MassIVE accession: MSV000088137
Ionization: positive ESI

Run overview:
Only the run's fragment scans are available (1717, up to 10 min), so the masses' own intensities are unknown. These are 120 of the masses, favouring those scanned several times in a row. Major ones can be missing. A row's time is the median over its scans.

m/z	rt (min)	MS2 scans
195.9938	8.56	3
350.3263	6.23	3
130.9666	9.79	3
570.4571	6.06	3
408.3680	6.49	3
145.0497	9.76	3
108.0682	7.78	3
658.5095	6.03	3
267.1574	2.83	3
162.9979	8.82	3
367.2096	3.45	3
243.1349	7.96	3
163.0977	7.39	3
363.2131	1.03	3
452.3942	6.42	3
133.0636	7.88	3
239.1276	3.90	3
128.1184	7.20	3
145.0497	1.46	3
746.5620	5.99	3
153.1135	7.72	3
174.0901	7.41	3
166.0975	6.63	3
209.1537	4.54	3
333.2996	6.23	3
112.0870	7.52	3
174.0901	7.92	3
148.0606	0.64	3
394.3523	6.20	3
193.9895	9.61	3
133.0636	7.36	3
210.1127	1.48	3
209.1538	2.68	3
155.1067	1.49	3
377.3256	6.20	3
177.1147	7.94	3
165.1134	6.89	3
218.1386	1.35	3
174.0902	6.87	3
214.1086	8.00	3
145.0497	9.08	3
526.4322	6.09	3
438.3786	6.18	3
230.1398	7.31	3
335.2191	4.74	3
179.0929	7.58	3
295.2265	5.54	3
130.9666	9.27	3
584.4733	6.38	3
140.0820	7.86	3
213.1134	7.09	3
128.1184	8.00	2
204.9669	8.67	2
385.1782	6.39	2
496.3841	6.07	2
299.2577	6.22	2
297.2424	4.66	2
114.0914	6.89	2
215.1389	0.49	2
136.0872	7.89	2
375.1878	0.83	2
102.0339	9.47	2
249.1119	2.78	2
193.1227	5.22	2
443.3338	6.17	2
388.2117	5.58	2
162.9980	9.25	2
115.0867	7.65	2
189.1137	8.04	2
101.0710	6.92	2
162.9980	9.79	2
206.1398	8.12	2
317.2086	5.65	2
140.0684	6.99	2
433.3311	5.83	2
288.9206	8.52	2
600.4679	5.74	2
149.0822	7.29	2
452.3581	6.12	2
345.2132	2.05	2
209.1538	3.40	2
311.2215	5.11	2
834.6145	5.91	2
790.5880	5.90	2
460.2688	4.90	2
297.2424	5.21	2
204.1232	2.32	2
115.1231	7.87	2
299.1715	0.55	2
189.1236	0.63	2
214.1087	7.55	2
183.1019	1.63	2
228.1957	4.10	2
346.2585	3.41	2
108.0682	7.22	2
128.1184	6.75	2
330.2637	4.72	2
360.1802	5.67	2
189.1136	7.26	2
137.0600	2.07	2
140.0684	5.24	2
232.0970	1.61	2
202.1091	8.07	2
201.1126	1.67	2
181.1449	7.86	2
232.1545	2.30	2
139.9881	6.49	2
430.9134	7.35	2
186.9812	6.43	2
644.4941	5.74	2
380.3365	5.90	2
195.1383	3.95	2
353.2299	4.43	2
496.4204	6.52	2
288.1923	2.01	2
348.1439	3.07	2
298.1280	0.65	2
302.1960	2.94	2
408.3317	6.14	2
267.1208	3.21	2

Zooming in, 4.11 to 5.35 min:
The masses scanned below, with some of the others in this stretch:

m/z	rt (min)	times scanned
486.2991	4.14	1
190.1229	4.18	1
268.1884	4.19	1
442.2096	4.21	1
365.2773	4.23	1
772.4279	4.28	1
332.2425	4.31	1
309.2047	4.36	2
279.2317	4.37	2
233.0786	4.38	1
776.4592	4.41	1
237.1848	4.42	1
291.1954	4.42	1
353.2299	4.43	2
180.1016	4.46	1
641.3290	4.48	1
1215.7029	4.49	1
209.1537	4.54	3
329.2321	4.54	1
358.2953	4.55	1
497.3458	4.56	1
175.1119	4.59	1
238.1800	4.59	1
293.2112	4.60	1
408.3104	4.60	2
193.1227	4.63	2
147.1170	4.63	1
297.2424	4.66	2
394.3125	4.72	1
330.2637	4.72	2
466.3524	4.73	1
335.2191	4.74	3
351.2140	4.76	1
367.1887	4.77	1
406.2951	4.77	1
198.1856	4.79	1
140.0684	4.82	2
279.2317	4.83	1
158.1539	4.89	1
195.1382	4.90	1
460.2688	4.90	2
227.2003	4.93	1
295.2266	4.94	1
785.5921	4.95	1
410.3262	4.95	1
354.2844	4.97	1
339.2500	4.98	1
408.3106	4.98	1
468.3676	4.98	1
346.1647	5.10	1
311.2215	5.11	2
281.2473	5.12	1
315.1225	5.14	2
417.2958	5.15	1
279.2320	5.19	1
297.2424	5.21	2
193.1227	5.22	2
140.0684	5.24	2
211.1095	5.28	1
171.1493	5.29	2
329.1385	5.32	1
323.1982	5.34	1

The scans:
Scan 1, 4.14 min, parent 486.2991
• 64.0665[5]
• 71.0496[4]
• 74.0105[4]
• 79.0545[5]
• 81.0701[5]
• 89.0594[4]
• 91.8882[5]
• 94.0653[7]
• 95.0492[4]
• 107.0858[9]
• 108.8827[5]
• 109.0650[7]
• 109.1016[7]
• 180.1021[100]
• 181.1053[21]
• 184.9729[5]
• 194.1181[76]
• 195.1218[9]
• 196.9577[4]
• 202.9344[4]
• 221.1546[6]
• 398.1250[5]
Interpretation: By mass alone: 109.1016 C8H13+, 109.0650 C7H9O+, 107.0858 C8H11+, 94.0653 C6H8N+, 81.0701 C6H9+. Ranked ion formulas (unconfirmed): C24H44N3O5S+ 0.14.

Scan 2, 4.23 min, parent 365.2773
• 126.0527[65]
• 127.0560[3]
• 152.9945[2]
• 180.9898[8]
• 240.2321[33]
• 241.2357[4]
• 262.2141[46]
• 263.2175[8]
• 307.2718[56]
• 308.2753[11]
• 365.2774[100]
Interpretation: [M+Na]+ of C19H38N2O3: Lauramidopropyl betaine, CCCCCCCCCCCC(=O)NCCC[N+](C)(C)CC(=O)[O-], or an isomer much like it. Class: Carboxylic acids and derivatives.
Assigned peaks:
126.0527 = C4H9NNaO2+
240.2321 = C15H30NO+ (C4H8NNaO2 lost)
262.2141 = C15H29NNaO+ (C4H9NO2 lost)
307.2718 = C17H36N2NaO+ (C2H2O2 lost)
365.2774 = C19H38N2NaO3+ (precursor)

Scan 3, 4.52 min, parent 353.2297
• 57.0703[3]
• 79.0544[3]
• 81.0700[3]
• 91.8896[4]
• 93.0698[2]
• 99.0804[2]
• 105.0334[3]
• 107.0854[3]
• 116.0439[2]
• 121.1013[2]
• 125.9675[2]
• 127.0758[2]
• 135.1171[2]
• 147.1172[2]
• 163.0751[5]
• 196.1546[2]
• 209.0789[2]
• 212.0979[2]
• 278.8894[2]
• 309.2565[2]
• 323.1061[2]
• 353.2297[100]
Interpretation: Likely formula C18H34O5 ([M+Na]+, ion C18H34NaO5+). Another ion of the same compound would help confirm this.
Assigned peaks:
57.0703 = C4H9+
79.0544 = C6H7+
81.0700 = C6H9+
93.0698 = C7H9+
99.0804 = C6H11O+
105.0334 = C7H5O+
107.0854 = C8H11+
121.1013 = C9H13+
127.0758 = C7H11O2+
135.1171 = C10H15+
147.1172 = C11H15+
163.0751 = C10H11O2+
209.0789 = C9H14NaO4+ (C9H20O lost)
353.2297 = C18H34NaO5+ (precursor)

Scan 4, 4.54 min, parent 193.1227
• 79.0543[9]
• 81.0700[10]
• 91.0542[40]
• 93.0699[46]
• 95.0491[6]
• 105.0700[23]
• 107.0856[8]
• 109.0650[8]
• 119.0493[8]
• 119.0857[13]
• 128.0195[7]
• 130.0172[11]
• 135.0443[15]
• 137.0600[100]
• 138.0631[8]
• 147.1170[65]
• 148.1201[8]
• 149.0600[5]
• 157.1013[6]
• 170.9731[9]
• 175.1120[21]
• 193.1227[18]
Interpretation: Tentatively Senkyunolide A, CCCCC1OC(=O)C2=C1CCC=C2 (C12H16O2, [M+H]+).
Candidates for C12H16O2 [M+H]+, with the chance of each:
0.57 Senkyunolide A, CCCCC1OC(=O)C2=C1CCC=C2
0.43 other
Assigned peaks:
79.0543 = C6H7+ (C6H10O2 lost)
81.0700 = C6H9+ (C6H8O2 lost)
91.0542 = C7H7+ (C5H10O2 lost)
93.0699 = C7H9+ (C5H8O2 lost)
95.0491 = C6H7O+ (C6H10O lost)
105.0700 = C8H9+ (C4H8O2 lost)
107.0856 = C8H11+ (C4H6O2 lost)
109.0650 = C7H9O+ (C5H8O lost)
119.0493 = C8H7O+ (C4H10O lost)
119.0857 = C9H11+ (C3H6O2 lost)
135.0443 = C8H7O2+ (C4H10 lost)
137.0600 = C8H9O2+ (C4H8 lost)
147.1170 = C11H15+ (CH2O2 lost)
149.0600 = C9H9O2+ (C3H8 lost)
157.1013 = C12H13+ (2 H2O lost)
175.1120 = C12H15O+ (H2O lost)
193.1227 = C12H17O2+ (precursor)

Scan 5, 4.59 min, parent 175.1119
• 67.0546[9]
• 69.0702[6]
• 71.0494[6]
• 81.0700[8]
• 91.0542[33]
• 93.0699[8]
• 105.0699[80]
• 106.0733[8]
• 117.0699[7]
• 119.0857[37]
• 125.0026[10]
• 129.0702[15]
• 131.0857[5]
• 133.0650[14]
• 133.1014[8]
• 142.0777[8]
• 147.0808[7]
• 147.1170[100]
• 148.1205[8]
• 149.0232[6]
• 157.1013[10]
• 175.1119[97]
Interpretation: Appears at about the same time as scan 4, and together they fit one molecule, C12H16O2, as [M+H]+ there and [M+H-H2O]+ here. The ion is then C12H15O+.
Assigned peaks:
67.0546 = C5H7+ (C7H8O lost)
69.0702 = C5H9+ (C7H6O lost)
71.0494 = C4H7O+ (C8H8 lost)
81.0700 = C6H9+ (C6H6O lost)
91.0542 = C7H7+ (C5H8O lost)
93.0699 = C7H9+ (C5H6O lost)
105.0699 = C8H9+ (C4H6O lost)
117.0699 = C9H9+ (C3H6O lost)
119.0857 = C9H11+ (C3H4O lost)
129.0702 = C10H9+ (C2H6O lost)
131.0857 = C10H11+ (C2H4O lost)
133.0650 = C9H9O+ (C3H6 lost)
133.1014 = C10H13+ (C2H2O lost)
147.0808 = C10H11O+ (C2H4 lost)
147.1170 = C11H15+ (CO lost)
157.1013 = C12H13+ (H2O lost)
175.1119 = C12H15O+ (precursor)

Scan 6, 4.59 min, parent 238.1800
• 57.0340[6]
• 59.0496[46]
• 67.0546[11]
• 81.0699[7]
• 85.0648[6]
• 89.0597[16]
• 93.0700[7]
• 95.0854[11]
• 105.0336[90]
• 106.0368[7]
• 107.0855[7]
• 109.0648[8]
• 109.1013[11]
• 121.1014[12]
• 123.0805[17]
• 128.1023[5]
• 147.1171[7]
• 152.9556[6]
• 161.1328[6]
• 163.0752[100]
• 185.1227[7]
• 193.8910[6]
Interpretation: Ion formula C14H24NO2+; adduct and structure open.
Assigned peaks:
57.0340 = C3H5O+ (C11H19NO lost)
59.0496 = C3H7O+ (C11H17NO lost)
67.0546 = C5H7+ (C9H17NO2 lost)
81.0699 = C6H9+ (C8H15NO2 lost)
85.0648 = C5H9O+ (C9H15NO lost)
93.0700 = C7H9+ (C7H15NO2 lost)
95.0854 = C7H11+ (C7H13NO2 lost)
105.0336 = C7H5O+
107.0855 = C8H11+ (C6H13NO2 lost)
109.0648 = C7H9O+ (C7H15NO lost)
109.1013 = C8H13+ (C6H11NO2 lost)
121.1014 = C9H13+ (C5H11NO2 lost)
123.0805 = C8H11O+ (C6H13NO lost)
147.1171 = C11H15+ (C3H9NO2 lost)
161.1328 = C12H17+ (C2H7NO2 lost)

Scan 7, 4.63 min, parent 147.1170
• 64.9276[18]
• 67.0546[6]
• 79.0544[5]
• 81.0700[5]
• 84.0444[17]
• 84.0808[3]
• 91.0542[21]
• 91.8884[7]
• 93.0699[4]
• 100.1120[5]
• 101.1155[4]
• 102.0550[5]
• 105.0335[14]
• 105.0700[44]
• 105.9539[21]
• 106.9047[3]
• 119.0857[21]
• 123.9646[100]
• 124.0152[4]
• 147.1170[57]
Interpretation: Ion formula probably C11H15+. Much of the strong signal is not assigned to this ion.

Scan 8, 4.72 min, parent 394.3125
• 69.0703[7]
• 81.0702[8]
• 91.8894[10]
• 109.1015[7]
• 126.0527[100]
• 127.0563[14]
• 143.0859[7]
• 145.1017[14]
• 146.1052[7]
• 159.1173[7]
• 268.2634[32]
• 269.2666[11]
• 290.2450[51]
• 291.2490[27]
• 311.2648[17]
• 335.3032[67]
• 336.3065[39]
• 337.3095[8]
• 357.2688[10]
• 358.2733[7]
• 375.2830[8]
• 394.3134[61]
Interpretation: By mass alone: 159.1173 C12H15+, 145.1017 C11H13+, 143.0859 C11H11+, 109.1015 C8H13+, 81.0702 C6H9+, 69.0703 C5H9+.

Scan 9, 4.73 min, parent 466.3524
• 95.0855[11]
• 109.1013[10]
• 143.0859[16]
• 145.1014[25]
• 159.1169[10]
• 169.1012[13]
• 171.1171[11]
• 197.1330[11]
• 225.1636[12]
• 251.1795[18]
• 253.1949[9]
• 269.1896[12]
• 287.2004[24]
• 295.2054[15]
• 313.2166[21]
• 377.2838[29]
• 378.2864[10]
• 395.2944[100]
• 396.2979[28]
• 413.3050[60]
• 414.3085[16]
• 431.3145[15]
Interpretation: Likely formula C27H44O5 ([M+NH4]+, ion C27H48NO5+). Class: Steroids and steroid derivatives.
Candidates for C27H44O5 [M+NH4]+, with the chance of each:
0.15 3alpha,12alpha-Dihydroxy-7-oxo-5beta-cholestan-26-oic acid, CC(CCCC(C)C1CCC2C3C(=O)CC4CC(O)CCC4(C)C3CC(O)C12C)C(=O)O
0.04 CC1(C)CCC(C(C)(O)C2CCC3(O)C4=CCC5CC(O)C(O)CC5(C)C4CCC23C)O1
0.81 other
Assigned peaks:
95.0855 = C7H11+
109.1013 = C8H13+
143.0859 = C11H11+
145.1014 = C11H13+
159.1169 = C12H15+
169.1012 = C13H13+
171.1171 = C13H15+
197.1330 = C15H17+
225.1636 = C17H21+
251.1795 = C19H23+
253.1949 = C19H25+
377.2838 = C27H37O+
395.2944 = C27H39O2+
413.3050 = C27H41O3+ (2 H2O + NH3 lost)
431.3145 = C27H43O4+ (H2O + NH3 lost)

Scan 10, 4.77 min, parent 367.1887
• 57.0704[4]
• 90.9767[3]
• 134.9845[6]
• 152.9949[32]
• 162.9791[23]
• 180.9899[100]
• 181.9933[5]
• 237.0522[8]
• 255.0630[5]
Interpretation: Likely formula C16H31O7P ([M+H]+, ion C16H32O7P+). Class: Organic phosphonic acids and derivatives.
Candidates for C16H31O7P [M+H]+, with the chance of each:
0.07 CCCCOC(=O)CC(C(=O)O)P(=O)(OCCCC)OCCCC (in silico)
0.05 CCCCOC(=O)CC(C(=O)OCCCC)P(=O)(OCC)OCC (in silico)
0.88 other
Assigned peaks:
57.0704 = C4H9+
134.9845 = C3H4O4P+
152.9949 = C3H6O5P+
162.9791 = C4H4O5P+
180.9899 = C4H6O6P+ (C12H26O lost)
237.0522 = C8H14O6P+ (C8H18O lost)
255.0630 = C8H16O7P+ (C8H16 lost)

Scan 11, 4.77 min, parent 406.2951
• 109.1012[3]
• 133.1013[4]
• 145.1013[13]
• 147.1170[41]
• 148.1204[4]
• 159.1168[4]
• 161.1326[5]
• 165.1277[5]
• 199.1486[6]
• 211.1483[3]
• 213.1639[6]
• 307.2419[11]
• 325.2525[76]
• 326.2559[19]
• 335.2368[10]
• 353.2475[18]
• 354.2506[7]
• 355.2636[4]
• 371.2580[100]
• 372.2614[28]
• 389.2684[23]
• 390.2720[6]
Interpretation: Ion formula C24H40NO4+; adduct and structure open. Class: Steroids and steroid derivatives.
Assigned peaks:
133.1013 = C10H13+
145.1013 = C11H13+
147.1170 = C11H15+
161.1326 = C12H17+
165.1277 = C11H17O+
199.1486 = C15H19+
213.1639 = C16H21+ (C8H19NO4 lost)
307.2419 = C23H31+
325.2525 = C23H33O+
335.2368 = C24H31O+
353.2475 = C24H33O2+ (2 H2O + NH3 lost)
371.2580 = C24H35O3+ (H2O + NH3 lost)
389.2684 = C24H37O4+ (NH3 lost)

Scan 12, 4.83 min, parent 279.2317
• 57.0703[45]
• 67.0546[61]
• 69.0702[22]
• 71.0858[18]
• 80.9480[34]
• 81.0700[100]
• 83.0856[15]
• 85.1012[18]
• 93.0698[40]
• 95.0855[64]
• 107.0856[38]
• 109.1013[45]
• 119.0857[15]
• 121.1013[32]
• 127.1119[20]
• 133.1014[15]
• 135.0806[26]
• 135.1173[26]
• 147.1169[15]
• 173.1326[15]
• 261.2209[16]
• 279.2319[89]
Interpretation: Ion formula C18H31O2+; adduct and structure open.
Assigned peaks:
57.0703 = C4H9+
67.0546 = C5H7+
69.0702 = C5H9+
71.0858 = C5H11+
81.0700 = C6H9+ (C12H22O2 lost)
83.0856 = C6H11+ (C12H20O2 lost)
85.1012 = C6H13+ (C12H18O2 lost)
93.0698 = C7H9+ (C11H22O2 lost)
95.0855 = C7H11+ (C11H20O2 lost)
107.0856 = C8H11+ (C10H20O2 lost)
109.1013 = C8H13+ (C10H18O2 lost)
119.0857 = C9H11+ (C9H20O2 lost)
121.1013 = C9H13+ (C9H18O2 lost)
127.1119 = C8H15O+ (C10H16O lost)
133.1014 = C10H13+ (C8H18O2 lost)
135.0806 = C9H11O+ (C9H20O lost)
135.1173 = C10H15+ (C8H16O2 lost)
147.1169 = C11H15+ (C7H16O2 lost)
261.2209 = C18H29O+ (H2O lost)
279.2319 = C18H31O2+ (precursor)

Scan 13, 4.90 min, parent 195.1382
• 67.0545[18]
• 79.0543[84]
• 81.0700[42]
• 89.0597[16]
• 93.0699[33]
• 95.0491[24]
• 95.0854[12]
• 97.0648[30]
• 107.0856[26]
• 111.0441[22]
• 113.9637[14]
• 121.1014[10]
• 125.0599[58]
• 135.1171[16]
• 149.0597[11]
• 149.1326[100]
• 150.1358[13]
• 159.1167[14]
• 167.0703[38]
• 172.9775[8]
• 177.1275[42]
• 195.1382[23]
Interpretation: Ion formula C12H19O2+; adduct and structure open. Class: Lactones.
Assigned peaks:
67.0545 = C5H7+ (C7H12O2 lost)
79.0543 = C6H7+ (C6H12O2 lost)
81.0700 = C6H9+ (C6H10O2 lost)
93.0699 = C7H9+ (C5H10O2 lost)
95.0491 = C6H7O+ (C6H12O lost)
95.0854 = C7H11+ (C5H8O2 lost)
97.0648 = C6H9O+ (C6H10O lost)
107.0856 = C8H11+ (C4H8O2 lost)
111.0441 = C6H7O2+ (C6H12 lost)
121.1014 = C9H13+ (C3H6O2 lost)
125.0599 = C7H9O2+ (C5H10 lost)
135.1171 = C10H15+ (C2H4O2 lost)
149.1326 = C11H17+ (CH2O2 lost)
159.1167 = C12H15+ (2 H2O lost)
177.1275 = C12H17O+ (H2O lost)
195.1382 = C12H19O2+ (precursor)

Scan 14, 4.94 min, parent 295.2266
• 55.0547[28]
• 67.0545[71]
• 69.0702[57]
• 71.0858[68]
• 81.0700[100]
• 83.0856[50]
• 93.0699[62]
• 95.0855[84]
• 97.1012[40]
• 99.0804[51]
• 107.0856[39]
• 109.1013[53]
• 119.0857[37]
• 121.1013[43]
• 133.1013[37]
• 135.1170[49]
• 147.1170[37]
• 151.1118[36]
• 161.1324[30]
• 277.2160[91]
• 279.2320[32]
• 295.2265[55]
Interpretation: Ion formula C18H31O3+; adduct and structure open.
Assigned peaks:
55.0547 = C4H7+
67.0545 = C5H7+
69.0702 = C5H9+
71.0858 = C5H11+
81.0700 = C6H9+
83.0856 = C6H11+
93.0699 = C7H9+
95.0855 = C7H11+
97.1012 = C7H13+ (C11H18O3 lost)
99.0804 = C6H11O+ (C12H20O2 lost)
107.0856 = C8H11+ (C10H20O3 lost)
109.1013 = C8H13+ (C10H18O3 lost)
119.0857 = C9H11+ (C9H20O3 lost)
121.1013 = C9H13+ (C9H18O3 lost)
133.1013 = C10H13+ (C8H18O3 lost)
135.1170 = C10H15+ (C8H16O3 lost)
147.1170 = C11H15+ (C7H16O3 lost)
151.1118 = C10H15O+ (C8H16O2 lost)
161.1324 = C12H17+ (C6H14O3 lost)
277.2160 = C18H29O2+ (H2O lost)
295.2265 = C18H31O3+ (precursor)

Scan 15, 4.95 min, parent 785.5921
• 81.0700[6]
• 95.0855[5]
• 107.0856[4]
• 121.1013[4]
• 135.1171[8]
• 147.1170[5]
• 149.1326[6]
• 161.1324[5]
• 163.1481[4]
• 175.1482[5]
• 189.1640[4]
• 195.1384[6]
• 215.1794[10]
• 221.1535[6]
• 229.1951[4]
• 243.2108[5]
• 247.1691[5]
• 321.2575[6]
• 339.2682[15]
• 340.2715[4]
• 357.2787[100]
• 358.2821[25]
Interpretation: Ion formula C48H81O8+; adduct and structure open. Class: Steroids and steroid derivatives.
Assigned peaks:
81.0700 = C6H9+
95.0855 = C7H11+
107.0856 = C8H11+
121.1013 = C9H13+
135.1171 = C10H15+
147.1170 = C11H15+
149.1326 = C11H17+
161.1324 = C12H17+
163.1481 = C12H19+
175.1482 = C13H19+
189.1640 = C14H21+
195.1384 = C12H19O2+
215.1794 = C16H23+
221.1535 = C14H21O2+
229.1951 = C17H25+
243.2108 = C18H27+
247.1691 = C16H23O2+
321.2575 = C24H33+
339.2682 = C24H35O+
357.2787 = C24H37O2+

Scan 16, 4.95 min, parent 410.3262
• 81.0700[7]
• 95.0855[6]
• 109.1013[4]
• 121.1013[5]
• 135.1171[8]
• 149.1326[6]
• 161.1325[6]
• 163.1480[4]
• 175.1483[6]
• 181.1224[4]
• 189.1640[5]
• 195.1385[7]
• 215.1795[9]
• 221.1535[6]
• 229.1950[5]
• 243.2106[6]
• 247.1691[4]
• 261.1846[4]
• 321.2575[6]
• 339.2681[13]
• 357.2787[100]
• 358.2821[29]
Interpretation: Level 2: Deoxycholic acid | C24H40O4 | [M+NH4]+ | CC(CCC(=O)O)C1CCC2C3CCC4CC(O)CCC4(C)C3CC(O)C12C Ambiguous: ChenoDeoxyCholic acid (CC(CCC(=O)O)C1CCC2C3C(O)CC4CC(O)CCC4(C)C3CCC12C) fits too.
Assigned peaks:
81.0700 = C6H9+
95.0855 = C7H11+
109.1013 = C8H13+
121.1013 = C9H13+
135.1171 = C10H15+
149.1326 = C11H17+
161.1325 = C12H17+
163.1480 = C12H19+
175.1483 = C13H19+
181.1224 = C11H17O2+
189.1640 = C14H21+
195.1385 = C12H19O2+
215.1795 = C16H23+
221.1535 = C14H21O2+ (C10H23NO2 lost)
321.2575 = C24H33+
339.2681 = C24H35O+
357.2787 = C24H37O2+ (2 H2O + NH3 lost)

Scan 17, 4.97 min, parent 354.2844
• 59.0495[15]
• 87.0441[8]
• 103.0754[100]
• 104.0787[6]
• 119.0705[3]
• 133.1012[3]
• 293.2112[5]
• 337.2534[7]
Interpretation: Likely formula C17H36O6 ([M+NH4]+, ion C17H40NO6+). Class: Organooxygen compounds.
Candidates for C17H36O6 [M+NH4]+, with the chance of each:
0.42 CCCCOCCOCCOCOCCOCCOCCCC
0.58 other
Assigned peaks:
59.0495 = C3H7O+
87.0441 = C4H7O2+
103.0754 = C5H11O2+

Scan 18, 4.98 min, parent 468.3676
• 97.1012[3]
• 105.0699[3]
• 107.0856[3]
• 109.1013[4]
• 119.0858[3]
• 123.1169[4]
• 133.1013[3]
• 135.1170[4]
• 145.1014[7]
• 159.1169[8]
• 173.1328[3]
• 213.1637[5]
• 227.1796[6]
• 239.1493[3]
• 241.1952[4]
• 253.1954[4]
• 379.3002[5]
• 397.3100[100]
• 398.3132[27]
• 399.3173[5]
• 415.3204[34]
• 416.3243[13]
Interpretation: C27H46O5, [M+NH4]+: trihydroxycholestanoic acid or an isomer (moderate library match). CC(CCCC(C)C1CCC2C3C(O)CC4CC(O)CCC4(C)C3CC(O)C12C)C(=O)O.
Assigned peaks:
97.1012 = C7H13+
105.0699 = C8H9+
107.0856 = C8H11+
109.1013 = C8H13+
119.0858 = C9H11+
123.1169 = C9H15+
133.1013 = C10H13+
135.1170 = C10H15+
145.1014 = C11H13+
159.1169 = C12H15+
173.1328 = C13H17+
213.1637 = C16H21+
227.1796 = C17H23+
241.1952 = C18H25+
253.1954 = C19H25+
379.3002 = C27H39O+
397.3100 = C27H41O2+
415.3204 = C27H43O3+ (2 H2O + NH3 lost)

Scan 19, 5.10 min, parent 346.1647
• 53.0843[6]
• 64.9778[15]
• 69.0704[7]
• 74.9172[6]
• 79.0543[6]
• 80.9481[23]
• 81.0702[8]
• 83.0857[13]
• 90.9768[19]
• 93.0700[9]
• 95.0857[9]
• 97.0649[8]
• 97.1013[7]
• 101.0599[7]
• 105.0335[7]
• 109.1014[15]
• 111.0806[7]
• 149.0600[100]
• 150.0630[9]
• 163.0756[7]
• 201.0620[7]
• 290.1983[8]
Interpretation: Likely formula C19H20O5 ([M+NH4]+, ion C19H24NO5+).
Candidates for C19H20O5 [M+NH4]+, with the chance of each:
0.16 3-(2-benzoyloxyethoxy)propyl benzoate, O=C(OCCCOCCOC(=O)c1ccccc1)c1ccccc1
0.08 2-(2-benzoyloxypropoxy)ethyl benzoate, CC(COCCOC(=O)c1ccccc1)OC(=O)c1ccccc1
0.76 other
Assigned peaks:
69.0704 = C5H9+
79.0543 = C6H7+
81.0702 = C6H9+
83.0857 = C6H11+
93.0700 = C7H9+
95.0857 = C7H11+
97.0649 = C6H9O+
97.1013 = C7H13+
101.0599 = C5H9O2+
105.0335 = C7H5O+
109.1014 = C8H13+
111.0806 = C7H11O+
149.0600 = C9H9O2+ (C10H15NO3 lost)
163.0756 = C10H11O2+ (C9H13NO3 lost)

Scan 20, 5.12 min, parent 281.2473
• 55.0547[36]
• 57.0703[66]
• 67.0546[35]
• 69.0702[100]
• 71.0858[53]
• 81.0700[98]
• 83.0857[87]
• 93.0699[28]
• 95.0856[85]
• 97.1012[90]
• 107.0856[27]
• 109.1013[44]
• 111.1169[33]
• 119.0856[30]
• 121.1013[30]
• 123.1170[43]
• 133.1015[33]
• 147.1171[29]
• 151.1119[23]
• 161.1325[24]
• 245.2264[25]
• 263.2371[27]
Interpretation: Ion formula C18H33O2+; adduct and structure open. Class: Fatty Acyls.
Assigned peaks:
55.0547 = C4H7+
57.0703 = C4H9+
67.0546 = C5H7+
69.0702 = C5H9+
71.0858 = C5H11+
81.0700 = C6H9+
83.0857 = C6H11+ (C12H22O2 lost)
93.0699 = C7H9+ (C11H24O2 lost)
95.0856 = C7H11+ (C11H22O2 lost)
97.1012 = C7H13+ (C11H20O2 lost)
107.0856 = C8H11+ (C10H22O2 lost)
109.1013 = C8H13+ (C10H20O2 lost)
111.1169 = C8H15+ (C10H18O2 lost)
119.0856 = C9H11+
121.1013 = C9H13+ (C9H20O2 lost)
123.1170 = C9H15+ (C9H18O2 lost)
133.1015 = C10H13+
147.1171 = C11H15+
151.1119 = C10H15O+ (C8H18O lost)
245.2264 = C18H29+ (2 H2O lost)
263.2371 = C18H31O+ (H2O lost)

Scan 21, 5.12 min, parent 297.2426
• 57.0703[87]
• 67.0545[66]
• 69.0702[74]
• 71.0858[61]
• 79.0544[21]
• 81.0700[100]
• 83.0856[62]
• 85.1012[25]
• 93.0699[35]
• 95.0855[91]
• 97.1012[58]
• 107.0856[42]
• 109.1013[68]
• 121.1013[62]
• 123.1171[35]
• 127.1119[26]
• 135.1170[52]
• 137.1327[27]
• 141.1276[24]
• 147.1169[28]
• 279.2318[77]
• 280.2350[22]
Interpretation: Ion formula C18H33O3+; adduct and structure open.
Assigned peaks:
57.0703 = C4H9+
67.0545 = C5H7+
69.0702 = C5H9+
71.0858 = C5H11+
79.0544 = C6H7+
81.0700 = C6H9+
83.0856 = C6H11+
85.1012 = C6H13+
93.0699 = C7H9+
95.0855 = C7H11+
97.1012 = C7H13+
107.0856 = C8H11+ (C10H22O3 lost)
109.1013 = C8H13+ (C10H20O3 lost)
121.1013 = C9H13+ (C9H20O3 lost)
123.1171 = C9H15+ (C9H18O3 lost)
127.1119 = C8H15O+ (C10H18O2 lost)
135.1170 = C10H15+ (C8H18O3 lost)
137.1327 = C10H17+ (C8H16O3 lost)
141.1276 = C9H17O+ (C9H16O2 lost)
147.1169 = C11H15+
279.2318 = C18H31O2+ (H2O lost)

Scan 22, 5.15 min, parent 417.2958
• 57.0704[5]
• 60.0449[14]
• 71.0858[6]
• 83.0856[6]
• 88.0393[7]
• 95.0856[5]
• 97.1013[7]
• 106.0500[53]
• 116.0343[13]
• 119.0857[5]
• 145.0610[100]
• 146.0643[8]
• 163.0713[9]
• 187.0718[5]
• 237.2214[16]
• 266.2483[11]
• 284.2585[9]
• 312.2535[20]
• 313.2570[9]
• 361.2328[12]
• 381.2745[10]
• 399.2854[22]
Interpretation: Likely formula C21H40N2O6 ([M+H]+, ion C21H41N2O6+). Class: Carboxylic acids and derivatives.
Candidates for C21H40N2O6 [M+H]+, with the chance of each:
0.15 CCCCCCCCCCCCCC(O)CC(=O)NCC(=O)NC(CO)C(=O)O (in silico)
0.06 CC(C)CCCCCCCCCCC(O)CC(=O)NCC(=O)NC(CO)C(=O)O (in silico)
0.79 other
Assigned peaks:
57.0704 = C4H9+
60.0449 = C2H6NO+
71.0858 = C5H11+
83.0856 = C6H11+
88.0393 = C3H6NO2+
95.0856 = C7H11+
97.1013 = C7H13+
106.0500 = C3H8NO3+
116.0343 = C4H6NO3+
119.0857 = C9H11+
145.0610 = C5H9N2O3+
163.0713 = C5H11N2O4+
187.0718 = C7H11N2O4+
237.2214 = C16H29O+ (C5H12N2O5 lost)
266.2483 = C17H32NO+ (C4H9NO5 lost)
284.2585 = C17H34NO2+ (C4H7NO4 lost)
312.2535 = C18H34NO3+ (C3H7NO3 lost)
361.2328 = C17H33N2O6+ (C4H8 lost)
381.2745 = C21H37N2O4+ (2 H2O lost)
399.2854 = C21H39N2O5+ (H2O lost)

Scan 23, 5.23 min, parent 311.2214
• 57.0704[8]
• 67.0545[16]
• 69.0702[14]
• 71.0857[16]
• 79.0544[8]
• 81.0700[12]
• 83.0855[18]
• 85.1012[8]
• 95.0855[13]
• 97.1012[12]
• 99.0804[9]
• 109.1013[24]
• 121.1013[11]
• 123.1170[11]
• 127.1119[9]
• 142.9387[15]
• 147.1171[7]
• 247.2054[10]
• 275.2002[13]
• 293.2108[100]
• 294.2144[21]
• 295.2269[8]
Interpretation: Likely formula C18H30O4 ([M+H]+, ion C18H31O4+).
Assigned peaks:
57.0704 = C4H9+
67.0545 = C5H7+
69.0702 = C5H9+
71.0857 = C5H11+
79.0544 = C6H7+
81.0700 = C6H9+
83.0855 = C6H11+
85.1012 = C6H13+
95.0855 = C7H11+
97.1012 = C7H13+
99.0804 = C6H11O+
109.1013 = C8H13+
121.1013 = C9H13+ (C9H18O4 lost)
123.1170 = C9H15+ (C9H16O4 lost)
127.1119 = C8H15O+ (C10H16O3 lost)
147.1171 = C11H15+ (C7H16O4 lost)
247.2054 = C17H27O+ (CH2O2 + H2O lost)
275.2002 = C18H27O2+ (2 H2O lost)
293.2108 = C18H29O3+ (H2O lost)

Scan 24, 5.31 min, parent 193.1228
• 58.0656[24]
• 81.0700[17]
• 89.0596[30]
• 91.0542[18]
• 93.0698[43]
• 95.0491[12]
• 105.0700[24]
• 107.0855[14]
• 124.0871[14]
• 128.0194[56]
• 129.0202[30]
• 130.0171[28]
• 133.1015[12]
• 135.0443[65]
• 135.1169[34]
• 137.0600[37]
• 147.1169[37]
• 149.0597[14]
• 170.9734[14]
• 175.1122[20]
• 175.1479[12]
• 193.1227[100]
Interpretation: Likely formula C12H16O2 ([M+H]+, ion C12H17O2+).
Candidates for C12H16O2 [M+H]+, with the chance of each:
0.14 Senkyunolide A, CCCCC1OC(=O)C2=C1CCC=C2
0.07 ibufenac, CC(C)Cc1ccc(CC(=O)O)cc1
0.05 4-oxatetracyclo[5.5.1.02,6.08,12]tridecan-3-one, O=C1OCC2C3CC(C4CCCC34)C12
0.74 other
Assigned peaks:
81.0700 = C6H9+ (C6H8O2 lost)
91.0542 = C7H7+ (C5H10O2 lost)
93.0698 = C7H9+ (C5H8O2 lost)
95.0491 = C6H7O+ (C6H10O lost)
105.0700 = C8H9+ (C4H8O2 lost)
107.0855 = C8H11+ (C4H6O2 lost)
133.1015 = C10H13+ (C2H4O2 lost)
135.0443 = C8H7O2+ (C4H10 lost)
135.1169 = C10H15+ (C2H2O2 lost)
137.0600 = C8H9O2+ (C4H8 lost)
147.1169 = C11H15+ (CH2O2 lost)
149.0597 = C9H9O2+ (C3H8 lost)
175.1122 = C12H15O+ (H2O lost)
193.1227 = C12H17O2+ (precursor)

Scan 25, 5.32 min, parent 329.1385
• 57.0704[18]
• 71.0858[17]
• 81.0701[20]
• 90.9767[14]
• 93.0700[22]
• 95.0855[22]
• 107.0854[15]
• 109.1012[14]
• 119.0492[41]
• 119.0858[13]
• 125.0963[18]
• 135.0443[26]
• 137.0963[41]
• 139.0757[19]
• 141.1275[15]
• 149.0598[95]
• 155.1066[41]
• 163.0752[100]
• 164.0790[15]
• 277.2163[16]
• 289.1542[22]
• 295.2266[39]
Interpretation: Likely formula C19H20O5 ([M+H]+, ion C19H21O5+).
Candidates for C19H20O5 [M+H]+, with the chance of each:
0.18 2-(2-benzoyloxyethoxy)ethyl 4-methylbenzoate, Cc1ccc(C(=O)OCCOCCOC(=O)c2ccccc2)cc1
0.82 other
Assigned peaks:
57.0704 = C4H9+
71.0858 = C5H11+
81.0701 = C6H9+
93.0700 = C7H9+
95.0855 = C7H11+
107.0854 = C8H11+
109.1012 = C8H13+
119.0492 = C8H7O+
119.0858 = C9H11+
125.0963 = C8H13O+
135.0443 = C8H7O2+ (C11H14O3 lost)
137.0963 = C9H13O+ (C10H8O4 lost)
139.0757 = C8H11O2+ (C11H10O3 lost)
149.0598 = C9H9O2+ (C10H12O3 lost)
155.1066 = C9H15O2+ (C10H6O3 lost)
163.0752 = C10H11O2+ (C9H10O3 lost)

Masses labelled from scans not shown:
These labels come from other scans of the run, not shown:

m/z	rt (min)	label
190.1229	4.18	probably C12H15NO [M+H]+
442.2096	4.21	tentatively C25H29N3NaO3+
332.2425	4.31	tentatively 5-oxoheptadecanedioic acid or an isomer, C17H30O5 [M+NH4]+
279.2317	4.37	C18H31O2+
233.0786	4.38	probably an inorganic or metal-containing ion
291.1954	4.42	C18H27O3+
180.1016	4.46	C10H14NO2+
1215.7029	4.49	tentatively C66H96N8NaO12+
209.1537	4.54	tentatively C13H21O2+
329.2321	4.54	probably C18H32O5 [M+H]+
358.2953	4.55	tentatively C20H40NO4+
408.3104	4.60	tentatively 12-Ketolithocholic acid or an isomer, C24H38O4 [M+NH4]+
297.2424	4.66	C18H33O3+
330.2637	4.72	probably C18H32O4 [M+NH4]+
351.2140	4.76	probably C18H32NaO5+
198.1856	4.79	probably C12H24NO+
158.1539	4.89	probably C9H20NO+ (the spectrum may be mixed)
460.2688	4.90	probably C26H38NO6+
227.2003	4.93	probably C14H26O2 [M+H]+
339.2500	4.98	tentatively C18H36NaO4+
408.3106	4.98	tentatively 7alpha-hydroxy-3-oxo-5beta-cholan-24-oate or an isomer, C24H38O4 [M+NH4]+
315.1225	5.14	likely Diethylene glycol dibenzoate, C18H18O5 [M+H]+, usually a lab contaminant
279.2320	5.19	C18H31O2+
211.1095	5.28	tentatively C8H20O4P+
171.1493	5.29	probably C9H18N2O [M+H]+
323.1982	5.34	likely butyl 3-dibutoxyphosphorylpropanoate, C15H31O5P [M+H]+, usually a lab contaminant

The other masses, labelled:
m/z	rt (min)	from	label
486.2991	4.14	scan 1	unknown
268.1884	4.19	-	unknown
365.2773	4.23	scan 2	Lauramidopropyl betaine or an isomer, C19H38N2O3 [M+Na]+, usually a lab contaminant
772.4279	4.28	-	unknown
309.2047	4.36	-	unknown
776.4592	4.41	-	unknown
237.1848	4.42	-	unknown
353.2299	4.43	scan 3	probably C18H34O5 [M+Na]+
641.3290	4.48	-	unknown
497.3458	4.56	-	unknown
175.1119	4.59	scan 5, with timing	probably [M+H-H2O]+ of the molecule that gives 193.1227 (tentatively Senkyunolide A)
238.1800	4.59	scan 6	C14H24NO2+
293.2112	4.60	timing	probably [M+H-2H2O]+ of the molecule that gives 329.2321 (C18H32O5)
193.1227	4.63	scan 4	tentatively Senkyunolide A, C12H16O2 [M+H]+
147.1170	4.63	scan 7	tentatively C11H15+ (the spectrum may be mixed)
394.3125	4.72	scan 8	unknown
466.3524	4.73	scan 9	probably C27H44O5 [M+NH4]+
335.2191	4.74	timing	probably [M+Na]+ of the molecule that gives 330.2637 (C18H32O4)
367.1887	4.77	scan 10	probably C16H31O7P [M+H]+
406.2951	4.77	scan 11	C24H40NO4+
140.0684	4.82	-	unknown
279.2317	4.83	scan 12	C18H31O2+
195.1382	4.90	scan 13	C12H19O2+
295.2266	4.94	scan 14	C18H31O3+
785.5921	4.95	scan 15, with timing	probably [2M+H]+ of the molecule that gives 410.3262 (putatively Deoxycholic acid or an isomer)
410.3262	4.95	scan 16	putatively Deoxycholic acid or an isomer, C24H40O4 [M+NH4]+
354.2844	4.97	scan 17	probably C17H36O6 [M+NH4]+
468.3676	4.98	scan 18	tentatively trihydroxycholestanoic acid or an isomer, C27H46O5 [M+NH4]+
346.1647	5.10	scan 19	probably C19H20O5 [M+NH4]+
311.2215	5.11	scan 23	probably C18H30O4 [M+H]+
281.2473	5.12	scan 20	C18H33O2+
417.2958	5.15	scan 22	probably C21H40N2O6 [M+H]+
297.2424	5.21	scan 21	C18H33O3+
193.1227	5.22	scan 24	probably C12H16O2 [M+H]+
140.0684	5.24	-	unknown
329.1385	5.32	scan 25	probably C19H20O5 [M+H]+

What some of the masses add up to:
- At 4.54 min, 2 masses probably come from one molecule, C18H32O5: 329.2321 [M+H]+ and 293.2112 [M+H-2H2O]+.
- At 4.63 min, 2 masses probably come from one molecule, tentatively Senkyunolide A (C12H16O2): 193.1227 [M+H]+ and 175.1119 [M+H-H2O]+.
- At 4.72 min, 2 masses probably come from one molecule, C18H32O4: 330.2637 [M+NH4]+ and 335.2191 [M+Na]+.
- At 4.95 min, 2 masses probably come from one molecule, putatively Deoxycholic acid or an isomer (C24H40O4): 410.3262 [M+NH4]+ and 785.5921 [2M+H]+.